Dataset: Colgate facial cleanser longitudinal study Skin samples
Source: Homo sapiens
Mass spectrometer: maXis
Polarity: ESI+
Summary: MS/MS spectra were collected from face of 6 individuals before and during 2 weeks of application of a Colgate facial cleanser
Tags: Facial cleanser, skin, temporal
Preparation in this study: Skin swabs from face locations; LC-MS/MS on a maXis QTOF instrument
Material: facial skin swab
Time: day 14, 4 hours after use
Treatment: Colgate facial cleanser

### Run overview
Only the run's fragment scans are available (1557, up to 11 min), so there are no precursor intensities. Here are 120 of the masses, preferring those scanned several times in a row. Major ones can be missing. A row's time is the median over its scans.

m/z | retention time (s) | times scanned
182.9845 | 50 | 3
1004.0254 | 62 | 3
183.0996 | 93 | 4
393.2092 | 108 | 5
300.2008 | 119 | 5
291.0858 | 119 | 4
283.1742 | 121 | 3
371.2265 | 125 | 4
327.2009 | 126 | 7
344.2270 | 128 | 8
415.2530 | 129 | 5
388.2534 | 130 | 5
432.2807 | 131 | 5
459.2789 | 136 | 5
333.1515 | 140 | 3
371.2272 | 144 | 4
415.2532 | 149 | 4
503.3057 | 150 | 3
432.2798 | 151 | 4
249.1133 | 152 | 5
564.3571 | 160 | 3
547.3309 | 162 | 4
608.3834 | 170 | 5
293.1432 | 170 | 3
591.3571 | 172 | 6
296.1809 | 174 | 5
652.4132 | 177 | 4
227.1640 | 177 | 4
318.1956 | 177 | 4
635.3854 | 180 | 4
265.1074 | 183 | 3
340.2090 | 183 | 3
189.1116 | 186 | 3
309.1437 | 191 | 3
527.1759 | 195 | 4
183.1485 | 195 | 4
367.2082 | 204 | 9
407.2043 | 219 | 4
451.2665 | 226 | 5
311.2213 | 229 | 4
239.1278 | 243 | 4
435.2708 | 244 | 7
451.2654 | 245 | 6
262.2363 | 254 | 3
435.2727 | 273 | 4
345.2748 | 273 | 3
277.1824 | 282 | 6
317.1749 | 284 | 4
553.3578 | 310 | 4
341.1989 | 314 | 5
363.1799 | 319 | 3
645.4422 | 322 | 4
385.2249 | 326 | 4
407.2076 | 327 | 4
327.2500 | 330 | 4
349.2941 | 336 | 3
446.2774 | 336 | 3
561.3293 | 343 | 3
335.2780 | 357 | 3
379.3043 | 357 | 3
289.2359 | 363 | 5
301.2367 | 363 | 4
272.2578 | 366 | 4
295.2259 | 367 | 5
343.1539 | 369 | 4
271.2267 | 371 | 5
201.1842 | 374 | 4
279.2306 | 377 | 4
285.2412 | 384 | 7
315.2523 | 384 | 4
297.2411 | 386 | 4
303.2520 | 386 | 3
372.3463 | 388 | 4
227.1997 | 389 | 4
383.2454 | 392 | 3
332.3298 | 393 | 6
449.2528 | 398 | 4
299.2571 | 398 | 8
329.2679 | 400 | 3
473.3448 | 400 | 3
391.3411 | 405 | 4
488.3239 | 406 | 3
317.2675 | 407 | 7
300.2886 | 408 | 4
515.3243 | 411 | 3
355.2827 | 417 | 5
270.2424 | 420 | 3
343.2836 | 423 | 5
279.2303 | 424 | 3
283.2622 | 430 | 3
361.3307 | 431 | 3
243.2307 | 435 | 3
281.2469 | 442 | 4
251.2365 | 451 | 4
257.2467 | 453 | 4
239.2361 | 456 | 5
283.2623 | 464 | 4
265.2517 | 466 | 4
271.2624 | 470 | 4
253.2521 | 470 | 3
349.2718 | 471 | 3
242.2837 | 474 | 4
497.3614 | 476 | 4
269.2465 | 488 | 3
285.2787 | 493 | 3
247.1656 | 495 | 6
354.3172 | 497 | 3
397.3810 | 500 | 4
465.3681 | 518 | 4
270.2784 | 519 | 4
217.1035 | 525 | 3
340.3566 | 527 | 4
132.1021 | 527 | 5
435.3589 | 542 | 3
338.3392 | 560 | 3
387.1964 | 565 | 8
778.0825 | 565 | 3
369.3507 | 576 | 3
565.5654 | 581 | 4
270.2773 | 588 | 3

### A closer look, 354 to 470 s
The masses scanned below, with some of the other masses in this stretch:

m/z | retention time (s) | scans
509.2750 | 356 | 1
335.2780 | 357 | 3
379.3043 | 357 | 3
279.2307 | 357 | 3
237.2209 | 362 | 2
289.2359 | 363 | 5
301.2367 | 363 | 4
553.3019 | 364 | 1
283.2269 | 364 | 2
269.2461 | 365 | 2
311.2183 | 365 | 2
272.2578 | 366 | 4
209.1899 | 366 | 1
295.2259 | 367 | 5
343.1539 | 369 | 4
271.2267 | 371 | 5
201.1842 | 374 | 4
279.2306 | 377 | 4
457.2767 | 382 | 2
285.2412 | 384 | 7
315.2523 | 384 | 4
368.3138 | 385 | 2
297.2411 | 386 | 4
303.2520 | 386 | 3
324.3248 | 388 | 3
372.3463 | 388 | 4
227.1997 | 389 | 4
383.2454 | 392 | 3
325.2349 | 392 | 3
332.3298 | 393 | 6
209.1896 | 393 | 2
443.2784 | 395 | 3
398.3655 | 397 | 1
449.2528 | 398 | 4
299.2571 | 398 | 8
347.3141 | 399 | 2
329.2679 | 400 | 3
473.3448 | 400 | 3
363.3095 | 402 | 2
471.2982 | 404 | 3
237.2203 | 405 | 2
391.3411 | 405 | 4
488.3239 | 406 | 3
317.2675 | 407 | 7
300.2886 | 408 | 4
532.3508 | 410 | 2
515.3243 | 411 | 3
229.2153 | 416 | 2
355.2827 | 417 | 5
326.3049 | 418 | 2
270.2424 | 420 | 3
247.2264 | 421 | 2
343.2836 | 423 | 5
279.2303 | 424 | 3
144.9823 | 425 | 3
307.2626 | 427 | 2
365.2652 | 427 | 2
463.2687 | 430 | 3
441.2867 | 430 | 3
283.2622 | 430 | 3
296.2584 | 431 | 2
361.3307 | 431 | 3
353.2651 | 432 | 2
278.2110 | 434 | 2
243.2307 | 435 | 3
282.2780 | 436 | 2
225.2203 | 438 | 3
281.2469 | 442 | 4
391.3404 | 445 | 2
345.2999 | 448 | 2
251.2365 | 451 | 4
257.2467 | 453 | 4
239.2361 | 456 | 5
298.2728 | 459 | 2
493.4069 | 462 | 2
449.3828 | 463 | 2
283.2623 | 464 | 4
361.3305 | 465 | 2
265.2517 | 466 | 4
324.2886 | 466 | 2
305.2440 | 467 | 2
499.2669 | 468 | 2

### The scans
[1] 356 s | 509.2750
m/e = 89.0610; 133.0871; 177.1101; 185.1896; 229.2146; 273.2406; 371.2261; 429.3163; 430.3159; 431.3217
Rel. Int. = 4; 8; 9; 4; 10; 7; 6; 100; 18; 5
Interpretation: Tentatively C12-alkyl-5-ethoxy-sulfate, CCCCCCCCCCCCOCCOCCOCCOCCOCCOS(=O)(=O)O or a related isomer (C22H46O9S, [M+Na]+). Confidence 0.63. Likely class: Organic sulfuric acids and derivatives.
Annotated peaks:
429.3163 C22H46NaO6+
273.2406 C16H33O3+
229.2146 C14H29O2+
185.1896 C12H25O+

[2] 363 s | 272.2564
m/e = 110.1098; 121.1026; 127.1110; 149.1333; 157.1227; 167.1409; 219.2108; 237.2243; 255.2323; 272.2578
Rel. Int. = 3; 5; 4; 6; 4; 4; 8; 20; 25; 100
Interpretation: Tentative composition C16H34NO2+.

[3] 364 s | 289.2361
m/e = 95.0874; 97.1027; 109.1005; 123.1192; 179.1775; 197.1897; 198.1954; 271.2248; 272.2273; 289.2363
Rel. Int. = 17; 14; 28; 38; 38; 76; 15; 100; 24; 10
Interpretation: A weak lead: MG 13:0, C16H32O4, [M+H]+. A better scan would help confirm this. Confidence 0.70.
Annotated peaks:
289.2363 C16H33O4+ (precursor)
271.2248 C16H31O3+
197.1897 C13H25O+
109.1005 C8H13+

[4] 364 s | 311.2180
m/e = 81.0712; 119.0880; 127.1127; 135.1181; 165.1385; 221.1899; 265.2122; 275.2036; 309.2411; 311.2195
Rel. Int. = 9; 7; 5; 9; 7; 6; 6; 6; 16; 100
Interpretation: Appears at about the same time as scan 3, and together they fit one molecule, C16H32O4, as [M+H]+ there and [M+Na]+ here. The ion is then C16H32NaO4+.

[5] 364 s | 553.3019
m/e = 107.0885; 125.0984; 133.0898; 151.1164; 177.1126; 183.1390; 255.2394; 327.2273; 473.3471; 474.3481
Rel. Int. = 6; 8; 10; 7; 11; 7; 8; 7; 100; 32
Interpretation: C24H50NaO10S+; most likely C24H50O10S as [M+Na]+. No structure assigned. A better scan would help confirm this. Confidence 0.75.
Candidates for C24H50O10S [M+Na]+, with the chance of each:
CCCCCCCCCCCCOCCOCCOCCOCCOCCOCCOS(=O)(=O)O (0.37)
not listed (0.63)
Annotated peaks:
473.3471 C24H50NaO7+
183.1390 C11H19O2+
177.1126 C8H17O4+

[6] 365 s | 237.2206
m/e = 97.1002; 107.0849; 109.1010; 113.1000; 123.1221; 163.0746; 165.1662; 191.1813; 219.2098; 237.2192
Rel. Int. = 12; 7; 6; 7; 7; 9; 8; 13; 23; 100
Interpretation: C16H29O+; most likely C16H28O as [M+H]+. No structure assigned.

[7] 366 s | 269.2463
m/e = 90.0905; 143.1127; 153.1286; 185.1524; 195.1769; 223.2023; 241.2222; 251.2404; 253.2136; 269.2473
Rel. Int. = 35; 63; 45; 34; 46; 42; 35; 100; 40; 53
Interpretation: Tentative composition C17H33O2+. Some main peaks are unassigned, so the spectrum may be mixed.

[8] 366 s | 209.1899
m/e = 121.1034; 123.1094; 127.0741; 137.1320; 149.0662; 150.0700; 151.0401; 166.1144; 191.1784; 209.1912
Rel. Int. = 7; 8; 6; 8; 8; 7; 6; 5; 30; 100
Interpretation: Composition C14H25O+; not identified further. Possibly formed in the source.

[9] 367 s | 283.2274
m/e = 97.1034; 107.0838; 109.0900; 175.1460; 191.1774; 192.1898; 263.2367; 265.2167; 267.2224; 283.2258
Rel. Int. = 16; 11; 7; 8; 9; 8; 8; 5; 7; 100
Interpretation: Composition C17H31O3+; not identified further. A better scan would help confirm this.

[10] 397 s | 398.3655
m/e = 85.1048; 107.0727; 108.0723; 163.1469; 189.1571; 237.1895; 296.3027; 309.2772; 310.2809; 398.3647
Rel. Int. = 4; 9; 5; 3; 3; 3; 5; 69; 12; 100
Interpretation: Tentative composition C24H48NO3+. A better scan would help confirm this. Confidence 0.70.
Candidates for C24H48NO3 [M]+, with the chance of each:
CCCCCCCCC=CCCCCCCCC(=O)OCC[N+](C)(C)CCO (0.36)
not listed (0.64)
Annotated peaks:
398.3647 C24H48NO3+ (precursor)
309.2772 C20H37O2+
163.1469 C12H19+

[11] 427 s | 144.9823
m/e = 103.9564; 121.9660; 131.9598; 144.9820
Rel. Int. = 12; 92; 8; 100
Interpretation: Probably not a sample metabolite as such: iron adduct ion, FeC3H7NO2+. Confidence 0.95.

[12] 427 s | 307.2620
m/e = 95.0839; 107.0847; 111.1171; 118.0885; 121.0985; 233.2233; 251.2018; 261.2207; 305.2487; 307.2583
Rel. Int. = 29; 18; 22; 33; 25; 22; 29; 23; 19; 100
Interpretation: Neutral losses: C2H6O to 261.2207. Small ions: 111.1171 C8H15+.

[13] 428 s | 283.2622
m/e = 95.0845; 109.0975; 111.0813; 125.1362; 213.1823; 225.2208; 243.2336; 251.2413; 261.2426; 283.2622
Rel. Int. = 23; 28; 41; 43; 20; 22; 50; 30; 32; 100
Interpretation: C18H35O2+; most likely C18H34O2 as [M+H]+. No structure assigned.

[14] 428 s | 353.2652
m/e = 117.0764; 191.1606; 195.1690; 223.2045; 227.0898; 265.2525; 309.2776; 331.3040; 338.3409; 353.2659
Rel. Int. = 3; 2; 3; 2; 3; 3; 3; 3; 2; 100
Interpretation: Composition C19H38NaO4+; not identified further. Another ion of the same compound would help confirm this.

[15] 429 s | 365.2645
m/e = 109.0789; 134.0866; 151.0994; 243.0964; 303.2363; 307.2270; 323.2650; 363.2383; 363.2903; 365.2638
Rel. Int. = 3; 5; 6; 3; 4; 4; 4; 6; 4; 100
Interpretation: Tentative composition C20H38NaO4+. A better scan would help confirm this.

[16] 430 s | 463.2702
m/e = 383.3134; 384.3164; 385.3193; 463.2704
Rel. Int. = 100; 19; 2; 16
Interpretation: Likely 2-[2-(2-pentadecoxyethoxy)ethoxy]ethyl hydrogen sulfate, CCCCCCCCCCCCCCCOCCOCCOCCOS(=O)(=O)O or a close isomer (C21H44O7S, [M+Na]+). Confidence 0.71. Likely class: Organic sulfuric acids and derivatives.
Annotated peaks:
463.2704 C21H44NaO7S+ (precursor)
383.3134 C21H44NaO4+

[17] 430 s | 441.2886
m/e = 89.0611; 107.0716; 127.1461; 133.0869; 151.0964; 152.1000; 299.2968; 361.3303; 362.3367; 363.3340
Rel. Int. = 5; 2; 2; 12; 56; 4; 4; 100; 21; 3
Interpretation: Appears at about the same time as scan 16, and the two masses fit one molecule, C21H44O7S, as [M+Na]+ there and [M+H]+ here. Tentatively 2-[2-(2-pentadecoxyethoxy)ethoxy]ethyl hydrogen sulfate, CCCCCCCCCCCCCCCOCCOCCOCCOS(=O)(=O)O or a related isomer (C21H44O7S, [M+H]+). Confidence 0.63. Likely class: Organic sulfuric acids and derivatives.
Annotated peaks:
361.3303 C21H45O4+
151.0964 C6H15O4+
133.0869 C6H13O3+

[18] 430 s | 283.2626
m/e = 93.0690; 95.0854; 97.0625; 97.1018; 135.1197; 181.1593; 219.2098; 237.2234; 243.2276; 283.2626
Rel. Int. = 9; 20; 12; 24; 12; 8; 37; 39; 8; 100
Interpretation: Composition C18H35O2+; not identified further. Possibly formed in the source. Confidence 0.98.
Annotated peaks:
283.2626 C18H35O2+ (precursor)
219.2098 C16H27+
181.1593 C12H21O+
97.1018 C7H13+
95.0854 C7H11+
93.0690 C7H9+

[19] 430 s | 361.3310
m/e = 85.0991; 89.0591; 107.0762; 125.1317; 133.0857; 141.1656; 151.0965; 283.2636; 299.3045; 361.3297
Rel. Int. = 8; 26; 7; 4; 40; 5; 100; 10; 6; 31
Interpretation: Tentatively 2-[2-(2-pentadecoxyethoxy)ethoxy]ethanol, CCCCCCCCCCCCCCCOCCOCCOCCO or a related isomer (C21H44O4, [M+H]+). Confidence 0.64. Likely class: Organooxygen compounds.
Annotated peaks:
361.3297 C21H45O4+ (precursor)
283.2636 C18H35O2+
151.0965 C6H15O4+
125.1317 C9H17+

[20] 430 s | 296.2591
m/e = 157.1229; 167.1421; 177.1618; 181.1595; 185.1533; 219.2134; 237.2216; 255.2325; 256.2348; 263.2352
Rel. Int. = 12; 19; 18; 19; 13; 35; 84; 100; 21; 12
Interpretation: Tentative composition C18H34NO2+. Another ion of the same compound would help confirm this. Confidence 0.67.
Annotated peaks:
255.2325 C16H31O2+
237.2216 C16H29O+
185.1533 C11H21O2+
181.1595 C12H21O+
167.1421 C11H19O+
157.1229 C9H17O2+

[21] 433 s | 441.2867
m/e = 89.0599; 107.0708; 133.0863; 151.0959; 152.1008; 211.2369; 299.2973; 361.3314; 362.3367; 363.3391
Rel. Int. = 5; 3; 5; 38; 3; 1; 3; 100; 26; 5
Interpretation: Appears at about the same time as scan 16, and together they fit one molecule, C21H44O7S, as [M+Na]+ there and [M+H]+ here. Tentatively 2-[2-(2-pentadecoxyethoxy)ethoxy]ethyl hydrogen sulfate, CCCCCCCCCCCCCCCOCCOCCOCCOS(=O)(=O)O or a related isomer (C21H44O7S, [M+H]+). Confidence 0.63. Likely class: Organic sulfuric acids and derivatives.
Annotated peaks:
361.3314 C21H45O4+
151.0959 C6H15O4+
133.0863 C6H13O3+
89.0599 C4H9O2+

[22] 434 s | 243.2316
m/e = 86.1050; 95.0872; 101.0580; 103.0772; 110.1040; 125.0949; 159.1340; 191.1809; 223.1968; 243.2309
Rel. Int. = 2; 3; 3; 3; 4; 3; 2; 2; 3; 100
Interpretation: C15H31O2+; most likely C15H30O2 as [M+H]+. No structure assigned.

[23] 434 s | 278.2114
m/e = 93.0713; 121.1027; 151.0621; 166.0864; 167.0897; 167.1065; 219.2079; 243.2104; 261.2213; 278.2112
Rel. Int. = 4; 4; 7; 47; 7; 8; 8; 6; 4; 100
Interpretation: Tentatively 2-Ethylhexyl 4-(dimethylamino)benzoate, CCCCC(CC)COC(=O)c1ccc(N(C)C)cc1 (C17H27NO2, [M+H]+). Confidence 0.57.
Candidates for C17H27NO2 [M+H]+, with the chance of each:
2-Ethylhexyl 4-(dimethylamino)benzoate, CCCCC(CC)COC(=O)c1ccc(N(C)C)cc1 (0.57)
Terbucarb, CNC(=O)Oc1c(C(C)(C)C)cc(C)cc1C(C)(C)C (0.20)
not listed (0.23)
Annotated peaks:
278.2112 C17H28NO2+ (precursor)
167.1065 C10H15O2+
166.0864 C9H12NO2+

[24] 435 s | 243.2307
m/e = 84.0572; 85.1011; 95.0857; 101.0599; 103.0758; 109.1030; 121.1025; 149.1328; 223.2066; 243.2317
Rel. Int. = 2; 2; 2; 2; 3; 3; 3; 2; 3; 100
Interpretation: Tentative composition C15H31O2+. Possibly formed in the source.

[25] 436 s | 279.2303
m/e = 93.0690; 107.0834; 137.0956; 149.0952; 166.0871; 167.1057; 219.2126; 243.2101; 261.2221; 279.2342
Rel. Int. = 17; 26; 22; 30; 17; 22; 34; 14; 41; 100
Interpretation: Neutral losses: 2 H2O to 243.2101.

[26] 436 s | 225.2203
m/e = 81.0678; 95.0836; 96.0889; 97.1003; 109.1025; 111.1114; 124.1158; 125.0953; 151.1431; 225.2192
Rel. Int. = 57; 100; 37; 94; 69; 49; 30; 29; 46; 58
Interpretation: Elutes with scan 22, and together they fit one molecule, C15H30O2, as [M+H]+ there and [M+H-H2O]+ here. That would make the ion C15H29O+.

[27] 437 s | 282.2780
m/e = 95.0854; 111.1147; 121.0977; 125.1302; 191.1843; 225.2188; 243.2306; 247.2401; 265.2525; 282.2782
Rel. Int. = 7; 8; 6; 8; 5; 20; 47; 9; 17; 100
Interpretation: Tentative composition C18H36NO+.

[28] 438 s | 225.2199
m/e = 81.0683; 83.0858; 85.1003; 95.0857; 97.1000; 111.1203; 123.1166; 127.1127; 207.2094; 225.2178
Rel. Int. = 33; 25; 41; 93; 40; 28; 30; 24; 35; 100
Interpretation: Elutes with scan 22, and the two masses fit one molecule, C15H30O2, as [M+H]+ there and [M+H-H2O]+ here. Without that clue: Neutral losses: H2O to 207.2094. Small ions: 123.1166 C9H15+, 97.1000 C7H13+, 95.0857 C7H11+, 85.1003 C6H13+, 83.0858 C6H11+.

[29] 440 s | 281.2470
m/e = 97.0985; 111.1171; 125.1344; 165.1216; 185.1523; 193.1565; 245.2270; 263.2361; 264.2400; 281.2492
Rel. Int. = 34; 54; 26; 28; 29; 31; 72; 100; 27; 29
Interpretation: Composition C18H33O2+; not identified further. A better scan would help confirm this.

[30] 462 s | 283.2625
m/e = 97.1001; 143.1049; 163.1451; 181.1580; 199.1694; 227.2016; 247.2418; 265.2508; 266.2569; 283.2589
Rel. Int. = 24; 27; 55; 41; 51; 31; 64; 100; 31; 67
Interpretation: Neutral losses: H2O to 265.2508, 2 H2O to 247.2418, C4H8 to 227.2016. Small ions: 97.1001 C7H13+.

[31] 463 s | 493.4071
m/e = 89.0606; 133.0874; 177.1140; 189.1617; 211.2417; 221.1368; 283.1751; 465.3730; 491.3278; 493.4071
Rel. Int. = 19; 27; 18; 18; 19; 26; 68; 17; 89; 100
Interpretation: Tentative composition C27H57O7+. A better scan would help confirm this.

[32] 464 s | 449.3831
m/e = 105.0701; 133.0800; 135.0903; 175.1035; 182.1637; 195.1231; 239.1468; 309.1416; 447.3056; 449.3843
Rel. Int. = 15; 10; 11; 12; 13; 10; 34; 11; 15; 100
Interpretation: Composition C25H53O6+; not identified further. A better scan would help confirm this.

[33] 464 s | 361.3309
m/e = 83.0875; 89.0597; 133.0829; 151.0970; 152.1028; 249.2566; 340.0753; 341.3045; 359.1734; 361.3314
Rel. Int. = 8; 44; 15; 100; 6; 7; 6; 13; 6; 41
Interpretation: C21H45O4+; most likely C21H44O4 as [M+H]+. No structure assigned. A better scan would help confirm this. Confidence 0.84.
Candidates for C21H44O4 [M+H]+, with the chance of each:
2-[2-(2-pentadecoxyethoxy)ethoxy]ethanol, CCCCCCCCCCCCCCCOCCOCCOCCO (0.35)
1-[2-[2-(2-pentoxyethoxy)ethoxy]ethoxy]decane, CCCCCCCCCCOCCOCCOCCOCCCCC (0.03)
not listed (0.62)
Annotated peaks:
361.3314 C21H45O4+ (precursor)
249.2566 C18H33+
151.0970 C6H15O4+

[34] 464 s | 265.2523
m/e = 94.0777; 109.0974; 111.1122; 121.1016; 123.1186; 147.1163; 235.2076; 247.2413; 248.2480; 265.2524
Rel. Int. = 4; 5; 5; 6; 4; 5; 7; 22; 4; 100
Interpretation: C18H33O+; most likely C18H32O as [M+H]+. No structure assigned. Confidence 0.76.
Annotated peaks:
265.2524 C18H33O+ (precursor)
247.2413 C18H31+
121.1016 C9H13+

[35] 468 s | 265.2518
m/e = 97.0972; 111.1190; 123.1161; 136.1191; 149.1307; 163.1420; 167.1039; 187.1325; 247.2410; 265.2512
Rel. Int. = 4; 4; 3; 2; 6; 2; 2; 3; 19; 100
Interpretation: C18H33O+; most likely C18H32O as [M+H]+. No structure assigned.

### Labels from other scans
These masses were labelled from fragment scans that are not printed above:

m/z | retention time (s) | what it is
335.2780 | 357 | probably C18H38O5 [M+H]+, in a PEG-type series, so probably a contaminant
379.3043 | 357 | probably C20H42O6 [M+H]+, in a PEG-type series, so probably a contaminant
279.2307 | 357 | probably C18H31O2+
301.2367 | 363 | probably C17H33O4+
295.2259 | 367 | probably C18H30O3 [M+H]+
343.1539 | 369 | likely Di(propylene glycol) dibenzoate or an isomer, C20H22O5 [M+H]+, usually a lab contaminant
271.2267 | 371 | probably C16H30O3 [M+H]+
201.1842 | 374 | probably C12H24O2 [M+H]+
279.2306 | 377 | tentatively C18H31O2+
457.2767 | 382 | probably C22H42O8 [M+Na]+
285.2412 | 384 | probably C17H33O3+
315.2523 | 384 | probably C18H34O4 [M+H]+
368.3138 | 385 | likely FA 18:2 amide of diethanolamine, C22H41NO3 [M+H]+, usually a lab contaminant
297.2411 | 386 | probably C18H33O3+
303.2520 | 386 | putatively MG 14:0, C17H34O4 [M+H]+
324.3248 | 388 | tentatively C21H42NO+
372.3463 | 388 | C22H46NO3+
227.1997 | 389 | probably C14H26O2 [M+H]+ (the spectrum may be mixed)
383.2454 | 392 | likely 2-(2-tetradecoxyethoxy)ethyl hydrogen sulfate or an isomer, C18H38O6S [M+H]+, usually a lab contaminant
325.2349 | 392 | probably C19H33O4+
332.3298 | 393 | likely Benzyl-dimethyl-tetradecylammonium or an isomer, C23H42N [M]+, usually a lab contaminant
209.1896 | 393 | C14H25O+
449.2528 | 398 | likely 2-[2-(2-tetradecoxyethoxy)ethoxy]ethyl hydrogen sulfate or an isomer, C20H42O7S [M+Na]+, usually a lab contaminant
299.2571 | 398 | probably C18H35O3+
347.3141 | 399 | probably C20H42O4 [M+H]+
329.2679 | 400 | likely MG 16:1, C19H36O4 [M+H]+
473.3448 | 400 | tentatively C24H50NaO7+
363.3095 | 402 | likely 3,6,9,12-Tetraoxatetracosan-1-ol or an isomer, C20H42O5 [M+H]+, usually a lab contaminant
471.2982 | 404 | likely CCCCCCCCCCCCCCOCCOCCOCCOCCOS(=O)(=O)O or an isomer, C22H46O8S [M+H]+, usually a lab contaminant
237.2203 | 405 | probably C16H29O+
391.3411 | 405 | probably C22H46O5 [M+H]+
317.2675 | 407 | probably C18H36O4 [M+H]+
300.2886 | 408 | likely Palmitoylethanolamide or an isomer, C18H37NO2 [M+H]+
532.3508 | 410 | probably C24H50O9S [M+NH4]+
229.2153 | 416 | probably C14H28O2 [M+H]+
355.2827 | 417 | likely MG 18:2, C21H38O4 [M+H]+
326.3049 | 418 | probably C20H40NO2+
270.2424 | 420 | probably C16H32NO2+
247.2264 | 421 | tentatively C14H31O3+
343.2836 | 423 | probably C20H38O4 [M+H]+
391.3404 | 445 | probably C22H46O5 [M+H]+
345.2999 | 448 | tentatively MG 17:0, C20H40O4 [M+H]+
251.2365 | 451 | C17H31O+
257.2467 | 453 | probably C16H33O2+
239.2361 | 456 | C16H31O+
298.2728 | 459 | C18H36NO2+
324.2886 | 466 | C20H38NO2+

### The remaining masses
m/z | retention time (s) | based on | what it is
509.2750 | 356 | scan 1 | tentatively C12-alkyl-5-ethoxy-sulfate or an isomer, C22H46O9S [M+Na]+, usually a lab contaminant
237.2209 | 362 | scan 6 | probably C16H28O [M+H]+
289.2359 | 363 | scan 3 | tentatively MG 13:0, C16H32O4 [M+H]+, often an added standard
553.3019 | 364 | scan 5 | probably C24H50O10S [M+Na]+
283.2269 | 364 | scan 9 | probably C17H31O3+
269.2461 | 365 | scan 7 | tentatively C17H33O2+ (the spectrum may be mixed)
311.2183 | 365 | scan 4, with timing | probably [M+Na]+ of the molecule that gives 289.2359 (tentatively MG 13:0), often an added standard
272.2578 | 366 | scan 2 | tentatively C16H34NO2+
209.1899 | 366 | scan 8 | probably C14H25O+
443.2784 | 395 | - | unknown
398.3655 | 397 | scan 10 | tentatively C24H48NO3+
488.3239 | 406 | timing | probably [M+NH4]+ of the molecule that gives 471.2982 (likely CCCCCCCCCCCCCCOCCOCCOCCOCCOS(=O)(=O)O or an isomer), usually a lab contaminant
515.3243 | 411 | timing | probably [M+H]+ of the molecule that gives 532.3508 (C24H50O9S)
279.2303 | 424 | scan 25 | unknown
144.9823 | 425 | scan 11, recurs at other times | probably an iron adduct ion (perhaps background, or a peak's tail)
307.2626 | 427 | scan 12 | unknown
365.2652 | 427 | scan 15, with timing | probably [M+Na]+ of the molecule that gives 343.2836 (C20H38O4)
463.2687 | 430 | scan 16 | likely 2-[2-(2-pentadecoxyethoxy)ethoxy]ethyl hydrogen sulfate or an isomer, C21H44O7S [M+Na]+, usually a lab contaminant
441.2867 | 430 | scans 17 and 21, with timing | probably [M+H]+ of the molecule that gives 463.2687 (C21H44O7S), usually a lab contaminant
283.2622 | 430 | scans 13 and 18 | probably C18H34O2 [M+H]+
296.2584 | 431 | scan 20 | tentatively C18H34NO2+
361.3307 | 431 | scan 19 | tentatively 2-[2-(2-pentadecoxyethoxy)ethoxy]ethanol or an isomer, C21H44O4 [M+H]+, usually a lab contaminant
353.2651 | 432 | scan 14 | probably C19H38NaO4+
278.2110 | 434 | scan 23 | tentatively 2-Ethylhexyl 4-(dimethylamino)benzoate, C17H27NO2 [M+H]+
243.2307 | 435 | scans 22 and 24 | probably C15H30O2 [M+H]+
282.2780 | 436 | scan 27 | tentatively C18H36NO+
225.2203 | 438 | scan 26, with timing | probably [M+H-H2O]+ of the molecule that gives 243.2307 (C15H30O2)
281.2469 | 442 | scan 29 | probably C18H33O2+
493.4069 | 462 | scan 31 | tentatively C27H57O7+
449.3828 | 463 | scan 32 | probably C25H53O6+
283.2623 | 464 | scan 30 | unknown
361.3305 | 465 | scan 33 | probably C21H44O4 [M+H]+
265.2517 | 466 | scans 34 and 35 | probably C18H32O [M+H]+
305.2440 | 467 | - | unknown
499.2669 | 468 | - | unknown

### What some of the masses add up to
- At 363 s, 2 masses probably come from one molecule, tentatively MG 13:0 (C16H32O4), often an added standard: 289.2359 [M+H]+ and 311.2183 [M+Na]+.
- At 404 s, 2 masses probably come from one molecule, likely CCCCCCCCCCCCCCOCCOCCOCCOCCOS(=O)(=O)O or an isomer (C22H46O8S), usually a lab contaminant: 471.2982 [M+H]+ and 488.3239 [M+NH4]+.
- At 410 s, 2 masses probably come from one molecule, C24H50O9S: 532.3508 [M+NH4]+ and 515.3243 [M+H]+.
- At 423 s, 2 masses probably come from one molecule, C20H38O4: 343.2836 [M+H]+ and 365.2652 [M+Na]+.
- At 430 s, 2 masses probably come from one molecule, likely 2-[2-(2-pentadecoxyethoxy)ethoxy]ethyl hydrogen sulfate or an isomer (C21H44O7S), usually a lab contaminant: 463.2687 [M+Na]+ and 441.2867 [M+H]+.
- At 435 s, 2 masses probably come from one molecule, C15H30O2: 243.2307 [M+H]+ and 225.2203 [M+H-H2O]+.